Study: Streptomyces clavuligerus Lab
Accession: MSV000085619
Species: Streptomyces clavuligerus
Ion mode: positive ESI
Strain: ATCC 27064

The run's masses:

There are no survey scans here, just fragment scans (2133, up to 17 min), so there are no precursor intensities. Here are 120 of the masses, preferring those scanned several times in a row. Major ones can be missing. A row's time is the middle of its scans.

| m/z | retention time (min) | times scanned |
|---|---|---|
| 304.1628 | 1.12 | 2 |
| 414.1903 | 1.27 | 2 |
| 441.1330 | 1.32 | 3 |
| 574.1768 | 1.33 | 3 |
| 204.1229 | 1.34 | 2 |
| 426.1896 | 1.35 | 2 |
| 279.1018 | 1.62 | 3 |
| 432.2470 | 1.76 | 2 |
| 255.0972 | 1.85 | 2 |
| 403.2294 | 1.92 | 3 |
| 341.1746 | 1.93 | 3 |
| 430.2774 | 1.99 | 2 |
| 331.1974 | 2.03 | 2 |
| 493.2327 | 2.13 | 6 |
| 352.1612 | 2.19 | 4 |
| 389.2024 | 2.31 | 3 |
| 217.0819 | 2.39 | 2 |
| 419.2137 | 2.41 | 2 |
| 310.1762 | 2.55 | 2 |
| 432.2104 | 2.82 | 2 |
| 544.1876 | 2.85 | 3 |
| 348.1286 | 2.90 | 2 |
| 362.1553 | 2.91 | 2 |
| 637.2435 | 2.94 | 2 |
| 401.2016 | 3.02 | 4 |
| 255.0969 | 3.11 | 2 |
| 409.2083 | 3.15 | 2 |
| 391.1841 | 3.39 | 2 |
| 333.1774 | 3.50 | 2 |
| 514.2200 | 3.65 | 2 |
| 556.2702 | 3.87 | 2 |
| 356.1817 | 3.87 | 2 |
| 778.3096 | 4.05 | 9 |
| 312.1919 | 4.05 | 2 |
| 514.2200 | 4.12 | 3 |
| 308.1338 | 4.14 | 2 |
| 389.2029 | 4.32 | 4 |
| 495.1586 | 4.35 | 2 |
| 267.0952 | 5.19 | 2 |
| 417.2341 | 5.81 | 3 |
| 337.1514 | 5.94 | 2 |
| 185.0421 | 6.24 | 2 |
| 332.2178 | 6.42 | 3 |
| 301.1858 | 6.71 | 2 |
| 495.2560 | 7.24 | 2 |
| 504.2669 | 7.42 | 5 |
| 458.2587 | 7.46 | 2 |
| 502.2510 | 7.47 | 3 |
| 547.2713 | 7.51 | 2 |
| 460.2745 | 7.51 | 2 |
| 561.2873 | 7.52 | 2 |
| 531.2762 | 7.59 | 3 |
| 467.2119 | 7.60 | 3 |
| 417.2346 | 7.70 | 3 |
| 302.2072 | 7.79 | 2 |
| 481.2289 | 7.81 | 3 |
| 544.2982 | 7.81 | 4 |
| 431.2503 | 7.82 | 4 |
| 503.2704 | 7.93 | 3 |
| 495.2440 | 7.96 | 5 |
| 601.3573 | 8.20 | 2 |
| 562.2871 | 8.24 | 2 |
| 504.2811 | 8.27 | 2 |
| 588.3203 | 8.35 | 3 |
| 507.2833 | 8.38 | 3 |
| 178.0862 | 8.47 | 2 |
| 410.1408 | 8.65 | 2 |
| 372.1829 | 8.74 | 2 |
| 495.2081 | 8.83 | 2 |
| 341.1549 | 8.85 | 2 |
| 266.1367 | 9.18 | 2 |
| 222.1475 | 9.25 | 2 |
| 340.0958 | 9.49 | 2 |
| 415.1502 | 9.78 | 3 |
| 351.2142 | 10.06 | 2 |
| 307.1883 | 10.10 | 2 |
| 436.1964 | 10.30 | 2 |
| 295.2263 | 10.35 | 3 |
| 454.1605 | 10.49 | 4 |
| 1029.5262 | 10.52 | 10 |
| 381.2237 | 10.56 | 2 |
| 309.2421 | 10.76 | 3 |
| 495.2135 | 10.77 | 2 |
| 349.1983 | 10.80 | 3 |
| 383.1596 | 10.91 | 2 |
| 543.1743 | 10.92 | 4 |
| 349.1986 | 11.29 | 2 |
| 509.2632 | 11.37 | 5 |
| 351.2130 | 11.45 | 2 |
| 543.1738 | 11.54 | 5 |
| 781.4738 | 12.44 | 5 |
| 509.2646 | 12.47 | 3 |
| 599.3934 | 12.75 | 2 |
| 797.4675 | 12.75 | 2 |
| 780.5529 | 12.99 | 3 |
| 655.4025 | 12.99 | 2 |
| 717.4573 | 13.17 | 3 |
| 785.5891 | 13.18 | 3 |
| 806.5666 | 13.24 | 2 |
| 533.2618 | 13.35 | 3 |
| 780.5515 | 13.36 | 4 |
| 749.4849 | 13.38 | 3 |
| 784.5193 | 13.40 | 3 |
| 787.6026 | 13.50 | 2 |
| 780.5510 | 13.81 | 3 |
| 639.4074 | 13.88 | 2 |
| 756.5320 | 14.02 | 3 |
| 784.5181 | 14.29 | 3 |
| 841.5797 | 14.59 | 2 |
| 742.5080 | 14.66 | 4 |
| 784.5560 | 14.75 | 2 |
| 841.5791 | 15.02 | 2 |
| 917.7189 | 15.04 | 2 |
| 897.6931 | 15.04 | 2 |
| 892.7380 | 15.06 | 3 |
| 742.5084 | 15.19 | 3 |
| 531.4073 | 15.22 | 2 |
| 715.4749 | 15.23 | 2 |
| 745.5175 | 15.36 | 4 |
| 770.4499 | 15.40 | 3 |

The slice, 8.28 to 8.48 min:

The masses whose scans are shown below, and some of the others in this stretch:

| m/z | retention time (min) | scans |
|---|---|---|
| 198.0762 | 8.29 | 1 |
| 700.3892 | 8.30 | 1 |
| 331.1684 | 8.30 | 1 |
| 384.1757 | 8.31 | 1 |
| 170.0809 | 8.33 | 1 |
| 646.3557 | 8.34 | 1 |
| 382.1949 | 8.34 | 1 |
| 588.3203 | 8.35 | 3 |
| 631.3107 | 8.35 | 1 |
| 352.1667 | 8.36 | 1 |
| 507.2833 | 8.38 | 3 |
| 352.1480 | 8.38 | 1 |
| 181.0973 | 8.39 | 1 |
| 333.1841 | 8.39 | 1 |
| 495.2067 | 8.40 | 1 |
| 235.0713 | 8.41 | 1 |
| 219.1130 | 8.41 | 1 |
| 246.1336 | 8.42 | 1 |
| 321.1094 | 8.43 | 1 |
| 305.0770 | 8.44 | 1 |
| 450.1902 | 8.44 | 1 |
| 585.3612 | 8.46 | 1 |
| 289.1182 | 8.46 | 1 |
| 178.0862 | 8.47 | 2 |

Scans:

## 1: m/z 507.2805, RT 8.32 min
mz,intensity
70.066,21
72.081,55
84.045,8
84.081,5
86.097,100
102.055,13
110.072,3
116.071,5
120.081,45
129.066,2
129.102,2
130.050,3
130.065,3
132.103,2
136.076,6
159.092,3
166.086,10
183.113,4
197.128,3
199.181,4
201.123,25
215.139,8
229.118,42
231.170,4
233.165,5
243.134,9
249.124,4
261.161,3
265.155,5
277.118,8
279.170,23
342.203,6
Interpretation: Ion C25H39N4O7+, likely [M+H]+ of C25H38N4O7; structure open. Likely class: Polypeptides.
Peaks:
  70.066 = C4H8N+
  72.081 = C4H10N+
  84.045 = C4H6NO+
  84.081 = C5H10N+
  86.097 = C5H12N+
  102.055 = C4H8NO2+
  116.071 = C5H10NO2+
  120.081 = C8H10N+
  136.076 = C8H10NO+
  166.086 = C9H12NO2+
  183.113 = C9H15N2O2+
  201.123 = C9H17N2O3+
  215.139 = C10H19N2O3+
  229.118 = C10H17N2O4+
  233.165 = C14H21N2O+
  243.134 = C11H19N2O4+
  249.124 = C13H17N2O3+
  265.155 = C14H21N2O3+
  277.118 = C14H17N2O4+
  279.170 = C15H23N2O3+
  342.203 = C16H28N3O5+

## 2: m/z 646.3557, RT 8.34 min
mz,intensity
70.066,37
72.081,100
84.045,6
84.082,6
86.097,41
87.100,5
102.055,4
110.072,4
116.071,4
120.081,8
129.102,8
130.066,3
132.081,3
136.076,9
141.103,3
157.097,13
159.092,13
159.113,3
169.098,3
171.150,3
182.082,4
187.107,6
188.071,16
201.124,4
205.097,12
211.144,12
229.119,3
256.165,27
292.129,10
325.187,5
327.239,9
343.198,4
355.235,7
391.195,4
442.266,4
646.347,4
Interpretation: Fragments with one fitting formula: 159.092 C10H11N2+, 157.097 C7H13N2O2+, 136.076 C8H10NO+, 129.102 C6H13N2O+, 120.081 C8H10N+, 86.097 C5H12N+, 84.045 C4H6NO+. Commonly read as 86.097 (leucine or isoleucine immonium), though other structures fit.

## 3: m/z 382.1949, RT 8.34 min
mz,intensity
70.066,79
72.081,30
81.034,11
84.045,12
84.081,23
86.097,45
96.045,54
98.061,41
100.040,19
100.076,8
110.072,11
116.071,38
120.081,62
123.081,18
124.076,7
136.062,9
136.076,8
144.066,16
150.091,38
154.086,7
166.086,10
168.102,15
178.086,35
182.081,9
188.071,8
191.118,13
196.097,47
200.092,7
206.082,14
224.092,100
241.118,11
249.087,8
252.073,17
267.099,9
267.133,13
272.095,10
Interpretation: Tentative composition C16H29N3NaO6+. Another ion of the same compound would help confirm this.
Peaks:
  70.066 = C4H8N+
  72.081 = C4H10N+
  81.034 = C5H5O+
  84.045 = C4H6NO+
  84.081 = C5H10N+
  86.097 = C5H12N+
  96.045 = C5H6NO+
  98.061 = C5H8NO+
  100.040 = C4H6NO2+
  100.076 = C5H10NO+
  110.072 = C5H8N3+
  116.071 = C5H10NO2+
  120.081 = C8H10N+
  123.081 = C8H11O+
  124.076 = C7H10NO+
  136.062 = C4H10NO4+
  136.076 = C8H10NO+
  144.066 = C6H10NO3+
  150.091 = C9H12NO+
  154.086 = C8H12NO2+
  166.086 = C9H12NO2+
  168.102 = C9H14NO2+
  178.086 = C10H12NO2+
  182.081 = C9H12NO3+
  188.071 = C11H10NO2+
  191.118 = C11H15N2O+
  196.097 = C10H14NO3+
  200.092 = C9H14NO4+
  206.082 = C11H12NO3+
  224.092 = C11H14NO4+
  241.118 = C11H17N2O4+
  252.073 = C9H13N2NaO5+•

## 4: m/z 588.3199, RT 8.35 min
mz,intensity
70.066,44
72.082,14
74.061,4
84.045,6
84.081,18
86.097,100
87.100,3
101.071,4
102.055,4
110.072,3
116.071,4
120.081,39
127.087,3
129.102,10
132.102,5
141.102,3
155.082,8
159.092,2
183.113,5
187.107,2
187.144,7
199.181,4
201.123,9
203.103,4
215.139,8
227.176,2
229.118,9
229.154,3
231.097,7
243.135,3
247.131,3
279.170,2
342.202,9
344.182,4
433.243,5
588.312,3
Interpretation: Fragments with one fitting formula: 155.082 C7H11N2O2+, 129.102 C6H13N2O+, 120.081 C8H10N+, 86.097 C5H12N+, 84.081 C5H10N+, 84.045 C4H6NO+. Commonly read as 120.081 (phenylalanine immonium), 86.097 (leucine or isoleucine immonium), 84.081 (lysine or pipecolate immonium), though other structures fit.

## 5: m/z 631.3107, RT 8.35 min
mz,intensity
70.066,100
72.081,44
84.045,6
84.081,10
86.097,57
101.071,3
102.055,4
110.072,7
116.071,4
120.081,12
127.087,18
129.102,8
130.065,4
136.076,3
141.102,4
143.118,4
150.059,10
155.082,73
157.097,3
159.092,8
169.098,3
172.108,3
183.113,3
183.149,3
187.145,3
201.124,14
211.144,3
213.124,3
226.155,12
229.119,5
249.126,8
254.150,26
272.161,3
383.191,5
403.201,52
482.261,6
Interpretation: Fragments with one fitting formula: 159.092 C10H11N2+, 155.082 C7H11N2O2+, 129.102 C6H13N2O+, 127.087 C6H11N2O+, 120.081 C8H10N+, 110.072 C5H8N3+, 86.097 C5H12N+, 84.081 C5H10N+. Commonly read as 86.097 (leucine or isoleucine immonium), though other structures fit.

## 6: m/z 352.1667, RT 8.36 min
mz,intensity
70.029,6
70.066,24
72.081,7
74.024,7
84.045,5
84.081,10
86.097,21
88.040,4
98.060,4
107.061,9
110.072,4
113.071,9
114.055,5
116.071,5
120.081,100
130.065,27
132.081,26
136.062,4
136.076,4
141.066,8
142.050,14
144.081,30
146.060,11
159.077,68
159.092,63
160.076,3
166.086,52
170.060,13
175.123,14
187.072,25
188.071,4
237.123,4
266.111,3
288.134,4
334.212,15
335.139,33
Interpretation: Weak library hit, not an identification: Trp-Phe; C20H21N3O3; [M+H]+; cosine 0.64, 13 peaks. Fragments with one fitting formula: 159.092 C10H11N2+, 159.077 C6H11N2O3+, 144.081 C10H10N+, 142.050 C6H8NO3+, 141.066 C6H9N2O2+, 132.081 C9H10N+, 130.065 C9H8N+, 120.081 C8H10N+, 116.071 C5H10NO2+, 114.055 C5H8NO2+, 113.071 C5H9N2O+, 107.061 C6H7N2+, 86.097 C5H12N+, 84.081 C5H10N+, 84.045 C4H6NO+. Commonly read as 159.092 (tryptophan immonium), 130.065 (indole methylene), 120.081 (phenylalanine immonium), though other structures fit.

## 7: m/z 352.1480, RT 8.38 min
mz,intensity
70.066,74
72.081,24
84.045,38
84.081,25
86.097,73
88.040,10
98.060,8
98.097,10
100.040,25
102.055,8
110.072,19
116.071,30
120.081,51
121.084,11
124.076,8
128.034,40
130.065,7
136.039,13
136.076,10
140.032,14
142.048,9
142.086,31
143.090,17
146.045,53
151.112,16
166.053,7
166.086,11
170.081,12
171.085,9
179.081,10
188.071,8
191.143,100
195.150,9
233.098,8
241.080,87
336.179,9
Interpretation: Tentative composition C14H23N3NaO6+. Another ion of the same compound would help confirm this.
Peaks:
  70.066 = C4H8N+
  72.081 = C4H10N+
  84.045 = C4H6NO+
  84.081 = C5H10N+
  86.097 = C5H12N+
  88.040 = C3H6NO2+
  98.060 = C5H8NO+
  98.097 = C6H12N+
  100.040 = C4H6NO2+
  102.055 = C4H8NO2+
  110.072 = C5H8N3+
  116.071 = C5H10NO2+
  120.081 = C8H10N+
  124.076 = C7H10NO+
  128.034 = C5H6NO3+
  130.065 = C9H8N+
  136.039 = C7H6NO2+
  136.076 = C8H10NO+
  140.032 = C4H7NNaO3+
  142.048 = C4H9NNaO3+
  142.086 = C7H12NO2+
  146.045 = C5H8NO4+
  151.112 = C10H15O+
  166.086 = C9H12NO2+
  170.081 = C8H12NO3+
  179.081 = C9H11N2O2+
  188.071 = C11H10NO2+
  191.143 = C13H19O+
  195.150 = C11H19N2O+
  241.080 = C8H14N2NaO5+

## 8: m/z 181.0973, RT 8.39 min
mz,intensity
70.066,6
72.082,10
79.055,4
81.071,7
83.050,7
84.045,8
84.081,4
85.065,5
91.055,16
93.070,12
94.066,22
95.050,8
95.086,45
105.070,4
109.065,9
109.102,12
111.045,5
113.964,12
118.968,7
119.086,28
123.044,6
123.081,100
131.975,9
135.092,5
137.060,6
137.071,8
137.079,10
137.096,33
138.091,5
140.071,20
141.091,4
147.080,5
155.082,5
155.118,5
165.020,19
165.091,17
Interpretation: Tentative composition C9H13N2O2+.
Peaks:
  70.066 = C4H8N+
  72.082 = C4H10N+
  79.055 = C6H7+
  81.071 = C6H9+
  83.050 = C5H7O+ loss of C4H6N2O
  84.045 = C4H6NO+ loss of C5H7NO
  85.065 = C5H9O+ loss of C4H4N2O
  91.055 = C7H7+ loss of C2H6N2O2
  93.070 = C7H9+ loss of C2H4N2O2
  94.066 = C6H8N+ loss of C3H5NO2
  95.050 = C6H7O+ loss of C3H6N2O
  95.086 = C7H11+ loss of C2H2N2O2
  105.070 = C8H9+ loss of CH4N2O2
  109.065 = C7H9O+ loss of C2H4N2O
  109.102 = C8H13+ loss of CN2O2
  111.045 = C6H7O2+ loss of C3H6N2
  123.044 = C7H7O2+ loss of C2H6N2
  123.081 = C8H11O+ loss of CH2N2O
  135.092 = C8H11N2+ loss of CH2O2
  137.060 = C8H9O2+ loss of CH4N2
  137.071 = C7H9N2O+ loss of C2H4O
  138.091 = C8H12NO+ loss of HNCO
  140.071 = C7H10NO2+ loss of C2H3N
  141.091 = C8H13O2+ loss of CN2
  155.082 = C7H11N2O2+ loss of C2H2

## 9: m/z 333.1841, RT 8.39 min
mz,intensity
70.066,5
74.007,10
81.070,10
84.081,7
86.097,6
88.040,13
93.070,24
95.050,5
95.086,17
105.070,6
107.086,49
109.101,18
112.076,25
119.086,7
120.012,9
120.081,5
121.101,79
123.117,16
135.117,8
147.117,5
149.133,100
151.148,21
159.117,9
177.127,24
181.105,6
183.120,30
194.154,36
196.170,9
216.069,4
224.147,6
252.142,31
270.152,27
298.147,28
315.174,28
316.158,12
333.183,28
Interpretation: Ion C15H29N2O4S+, likely [M+H]+ of C15H28N2O4S; structure open. Likely class: Carboxylic acids and derivatives.
Peaks:
  70.066 = C4H8N+
  74.007 = C2H4NS+
  81.070 = C6H9+
  84.081 = C5H10N+
  86.097 = C5H12N+
  88.040 = C3H6NO2+
  93.070 = C7H9+
  95.050 = C6H7O+
  95.086 = C7H11+
  105.070 = C8H9+
  107.086 = C8H11+
  109.101 = C8H13+
  112.076 = C6H10NO+
  119.086 = C9H11+
  120.012 = C3H6NO2S+
  120.081 = C8H10N+
  121.101 = C9H13+
  123.117 = C9H15+
  135.117 = C10H15+
  147.117 = C11H15+
  149.133 = C11H17+
  151.148 = C11H19+
  159.117 = C12H15+
  177.127 = C12H17O+
  181.105 = C11H17S+
  183.120 = C11H19S+
  194.154 = C12H20NO+
  196.170 = C12H22NO+
  216.069 = C9H14NO3S+
  224.147 = C13H22NS+
  252.142 = C14H22NOS+
  270.152 = C14H24NO2S+ loss of CH5NO2
  298.147 = C15H24NO3S+ loss of H2O + NH3
  315.174 = C15H27N2O3S+ loss of H2O
  316.158 = C15H26NO4S+ loss of NH3
  333.183 = C15H29N2O4S+ precursor

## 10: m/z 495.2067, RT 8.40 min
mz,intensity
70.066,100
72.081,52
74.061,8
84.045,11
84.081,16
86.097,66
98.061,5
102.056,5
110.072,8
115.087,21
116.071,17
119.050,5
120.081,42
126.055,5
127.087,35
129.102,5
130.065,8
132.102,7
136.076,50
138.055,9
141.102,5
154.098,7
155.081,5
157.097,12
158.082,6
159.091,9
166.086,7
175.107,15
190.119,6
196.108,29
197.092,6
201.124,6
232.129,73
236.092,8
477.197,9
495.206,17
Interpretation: Fragments with one fitting formula: 158.082 C7H12NO3+, 157.097 C7H13N2O2+, 154.098 C7H12N3O+, 138.055 C7H8NO2+, 136.076 C8H10NO+, 132.102 C6H14NO2+, 130.065 C9H8N+, 127.087 C6H11N2O+, 120.081 C8H10N+, 116.071 C5H10NO2+, 115.087 C5H11N2O+, 110.072 C5H8N3+, 102.056 C4H8NO2+, 86.097 C5H12N+, 84.081 C5H10N+, 84.045 C4H6NO+, 74.061 C3H8NO+. Commonly read as 136.076 (tyrosine immonium), 120.081 (phenylalanine immonium), 86.097 (leucine or isoleucine immonium), though other structures fit.

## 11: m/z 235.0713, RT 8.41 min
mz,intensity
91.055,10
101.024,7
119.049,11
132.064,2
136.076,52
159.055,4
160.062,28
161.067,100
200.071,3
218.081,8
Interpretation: Fragments with one fitting formula: 160.062 C7H6N5+, 136.076 C8H10NO+, 101.024 C4H5O3+, 91.055 C7H7+. Commonly read as 136.076 (tyrosine immonium), though other structures fit.

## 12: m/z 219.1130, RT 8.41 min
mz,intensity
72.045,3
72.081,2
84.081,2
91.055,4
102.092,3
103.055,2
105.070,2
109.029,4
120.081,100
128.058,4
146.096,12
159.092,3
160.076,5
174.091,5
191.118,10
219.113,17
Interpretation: The ion is C12H15N2O2+. Likely class: Carboxylic acids and derivatives.
Peaks:
  120.081 = C8H10N+ loss of C4H5NO2
  146.096 = C10H12N+ loss of C2H3NO2
  160.076 = C10H10NO+ loss of C2H5NO
  174.091 = C11H12NO+ loss of CH3NO
  191.118 = C11H15N2O+ loss of CO
  219.113 = C12H15N2O2+ precursor
Chance of each structure for C12H14N2O2 [M+H]+:
  Cyclo(L-Phe-Ala), CC1NC(=O)C(Cc2ccccc2)NC1=O (0.46)
  none of these (0.54)

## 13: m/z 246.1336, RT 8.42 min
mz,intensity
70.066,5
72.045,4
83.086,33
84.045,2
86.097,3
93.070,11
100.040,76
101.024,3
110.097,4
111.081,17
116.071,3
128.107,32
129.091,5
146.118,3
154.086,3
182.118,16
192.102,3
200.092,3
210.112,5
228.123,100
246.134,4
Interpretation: Ion C11H20NO5+, likely [M+H]+ of C11H19NO5; structure open. Likely class: Fatty Acyls.
Peaks:
  70.066 = C4H8N+
  72.045 = C3H6NO+
  83.086 = C6H11+
  93.070 = C7H9+
  100.040 = C4H6NO2+
  110.097 = C7H12N+
  111.081 = C7H11O+
  128.107 = C7H14NO+
  129.091 = C7H13O2+
  182.118 = C10H16NO2+ loss of CH2O2 + H2O
  210.112 = C11H16NO3+ loss of 2 H2O
  228.123 = C11H18NO4+ loss of H2O
  246.134 = C11H20NO5+ precursor
Chance of each structure for C11H19NO5 [M+H]+:
  O=C(O)CCCCCCNC(=O)CCC(=O)O (in silico) (0.14)
  6-(3-carboxypropanoylamino)-2-methylhexanoic acid, CC(CCCCNC(=O)CCC(=O)O)C(=O)O (0.05)
  none of these (0.81)

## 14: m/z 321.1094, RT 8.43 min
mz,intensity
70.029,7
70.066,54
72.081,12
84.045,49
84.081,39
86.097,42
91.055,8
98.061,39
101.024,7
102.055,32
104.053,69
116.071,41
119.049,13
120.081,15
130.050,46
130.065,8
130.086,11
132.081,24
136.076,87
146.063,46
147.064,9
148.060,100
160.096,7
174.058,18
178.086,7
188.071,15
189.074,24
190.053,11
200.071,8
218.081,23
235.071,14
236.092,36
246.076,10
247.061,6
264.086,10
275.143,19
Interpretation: Fragments with one fitting formula: 148.060 C5H10NO4+, 136.076 C8H10NO+, 132.081 C9H10N+, 130.086 C6H12NO2+, 130.050 C5H8NO3+, 120.081 C8H10N+, 116.071 C5H10NO2+, 102.055 C4H8NO2+, 101.024 C4H5O3+, 98.061 C5H8NO+, 91.055 C7H7+, 86.097 C5H12N+, 84.081 C5H10N+, 84.045 C4H6NO+, 70.029 C3H4NO+. Commonly read as 136.076 (tyrosine immonium), 120.081 (phenylalanine immonium), 86.097 (leucine or isoleucine immonium), though other structures fit.

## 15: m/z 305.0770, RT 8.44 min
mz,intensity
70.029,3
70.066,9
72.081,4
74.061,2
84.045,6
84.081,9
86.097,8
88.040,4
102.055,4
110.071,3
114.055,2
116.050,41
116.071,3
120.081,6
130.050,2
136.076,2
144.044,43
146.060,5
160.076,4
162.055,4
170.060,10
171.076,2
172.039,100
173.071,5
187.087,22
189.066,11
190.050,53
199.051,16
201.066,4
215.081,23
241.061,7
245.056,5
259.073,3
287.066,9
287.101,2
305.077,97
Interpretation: Ion C14H13N2O6+, likely [M+H]+ of C14H12N2O6; structure open. Likely class: Carboxylic acids and derivatives.
Peaks:
  70.066 = C4H8N+
  84.045 = C4H6NO+
  88.040 = C3H6NO2+
  116.050 = C8H6N+
  120.081 = C8H10N+
  144.044 = C9H6NO+
  146.060 = C9H8NO+
  160.076 = C10H10NO+
  162.055 = C9H8NO2+
  170.060 = C11H8NO+
  172.039 = C10H6NO2+
  173.071 = C10H9N2O+
  187.087 = C11H11N2O+
  189.066 = C10H9N2O2+
  190.050 = C10H8NO3+
  199.051 = C11H7N2O2+
  201.066 = C11H9N2O2+
  215.081 = C12H11N2O2+ loss of C2H2O4
  241.061 = C13H9N2O3+ loss of CH2O2 + H2O
  245.056 = C12H9N2O4+ loss of C2H4O2
  287.066 = C14H11N2O5+ loss of H2O
  305.077 = C14H13N2O6+ precursor
Chance of each structure for C14H12N2O6 [M+H]+:
  2-(2-oxo-1,2-dihydroquinoline-4-carboxamido)succinic acid, O=C(O)CC(NC(=O)c1cc(O)nc2ccccc12)C(=O)O (0.17)
  none of these (0.83)

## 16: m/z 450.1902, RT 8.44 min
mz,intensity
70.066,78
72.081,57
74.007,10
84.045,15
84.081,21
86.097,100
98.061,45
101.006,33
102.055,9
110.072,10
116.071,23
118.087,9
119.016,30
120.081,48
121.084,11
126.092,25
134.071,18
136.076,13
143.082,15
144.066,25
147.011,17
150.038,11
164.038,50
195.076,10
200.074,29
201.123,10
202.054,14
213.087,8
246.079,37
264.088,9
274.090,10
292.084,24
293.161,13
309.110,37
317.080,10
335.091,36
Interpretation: Fragments with one fitting formula: 144.066 C6H10NO3+, 143.082 C6H11N2O2+, 136.076 C8H10NO+, 134.071 C7H8N3+, 126.092 C7H12NO+, 120.081 C8H10N+, 118.087 C5H12NO2+, 116.071 C5H10NO2+, 110.072 C5H8N3+, 102.055 C4H8NO2+, 98.061 C5H8NO+, 86.097 C5H12N+, 84.081 C5H10N+. Commonly read as 120.081 (phenylalanine immonium), 86.097 (leucine or isoleucine immonium), 84.081 (lysine or pipecolate immonium), though other structures fit.

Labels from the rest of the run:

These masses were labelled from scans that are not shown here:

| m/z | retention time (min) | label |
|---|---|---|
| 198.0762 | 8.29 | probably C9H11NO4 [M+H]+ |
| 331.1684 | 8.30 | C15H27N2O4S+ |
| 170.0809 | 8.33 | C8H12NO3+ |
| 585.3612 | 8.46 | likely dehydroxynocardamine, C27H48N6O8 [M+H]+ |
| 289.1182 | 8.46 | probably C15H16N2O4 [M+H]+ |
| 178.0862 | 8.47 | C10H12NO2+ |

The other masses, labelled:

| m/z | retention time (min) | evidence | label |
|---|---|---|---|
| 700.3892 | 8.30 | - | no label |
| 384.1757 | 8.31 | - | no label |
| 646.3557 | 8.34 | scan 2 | no label |
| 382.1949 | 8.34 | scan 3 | tentatively C16H29N3NaO6+ |
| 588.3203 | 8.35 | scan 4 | no label |
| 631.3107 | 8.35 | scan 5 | no label |
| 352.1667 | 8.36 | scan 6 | no label |
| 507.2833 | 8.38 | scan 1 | probably C25H38N4O7 [M+H]+ |
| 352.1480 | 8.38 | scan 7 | tentatively C14H23N3NaO6+ |
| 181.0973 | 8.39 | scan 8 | tentatively C9H13N2O2+ |
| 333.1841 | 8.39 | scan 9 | probably C15H28N2O4S [M+H]+ |
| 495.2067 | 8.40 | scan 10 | no label |
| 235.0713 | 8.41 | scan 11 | no label |
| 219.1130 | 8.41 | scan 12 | C12H15N2O2+ |
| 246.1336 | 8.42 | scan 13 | probably C11H19NO5 [M+H]+ |
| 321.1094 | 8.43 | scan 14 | no label |
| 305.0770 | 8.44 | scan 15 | probably C14H12N2O6 [M+H]+ |
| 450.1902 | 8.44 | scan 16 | no label |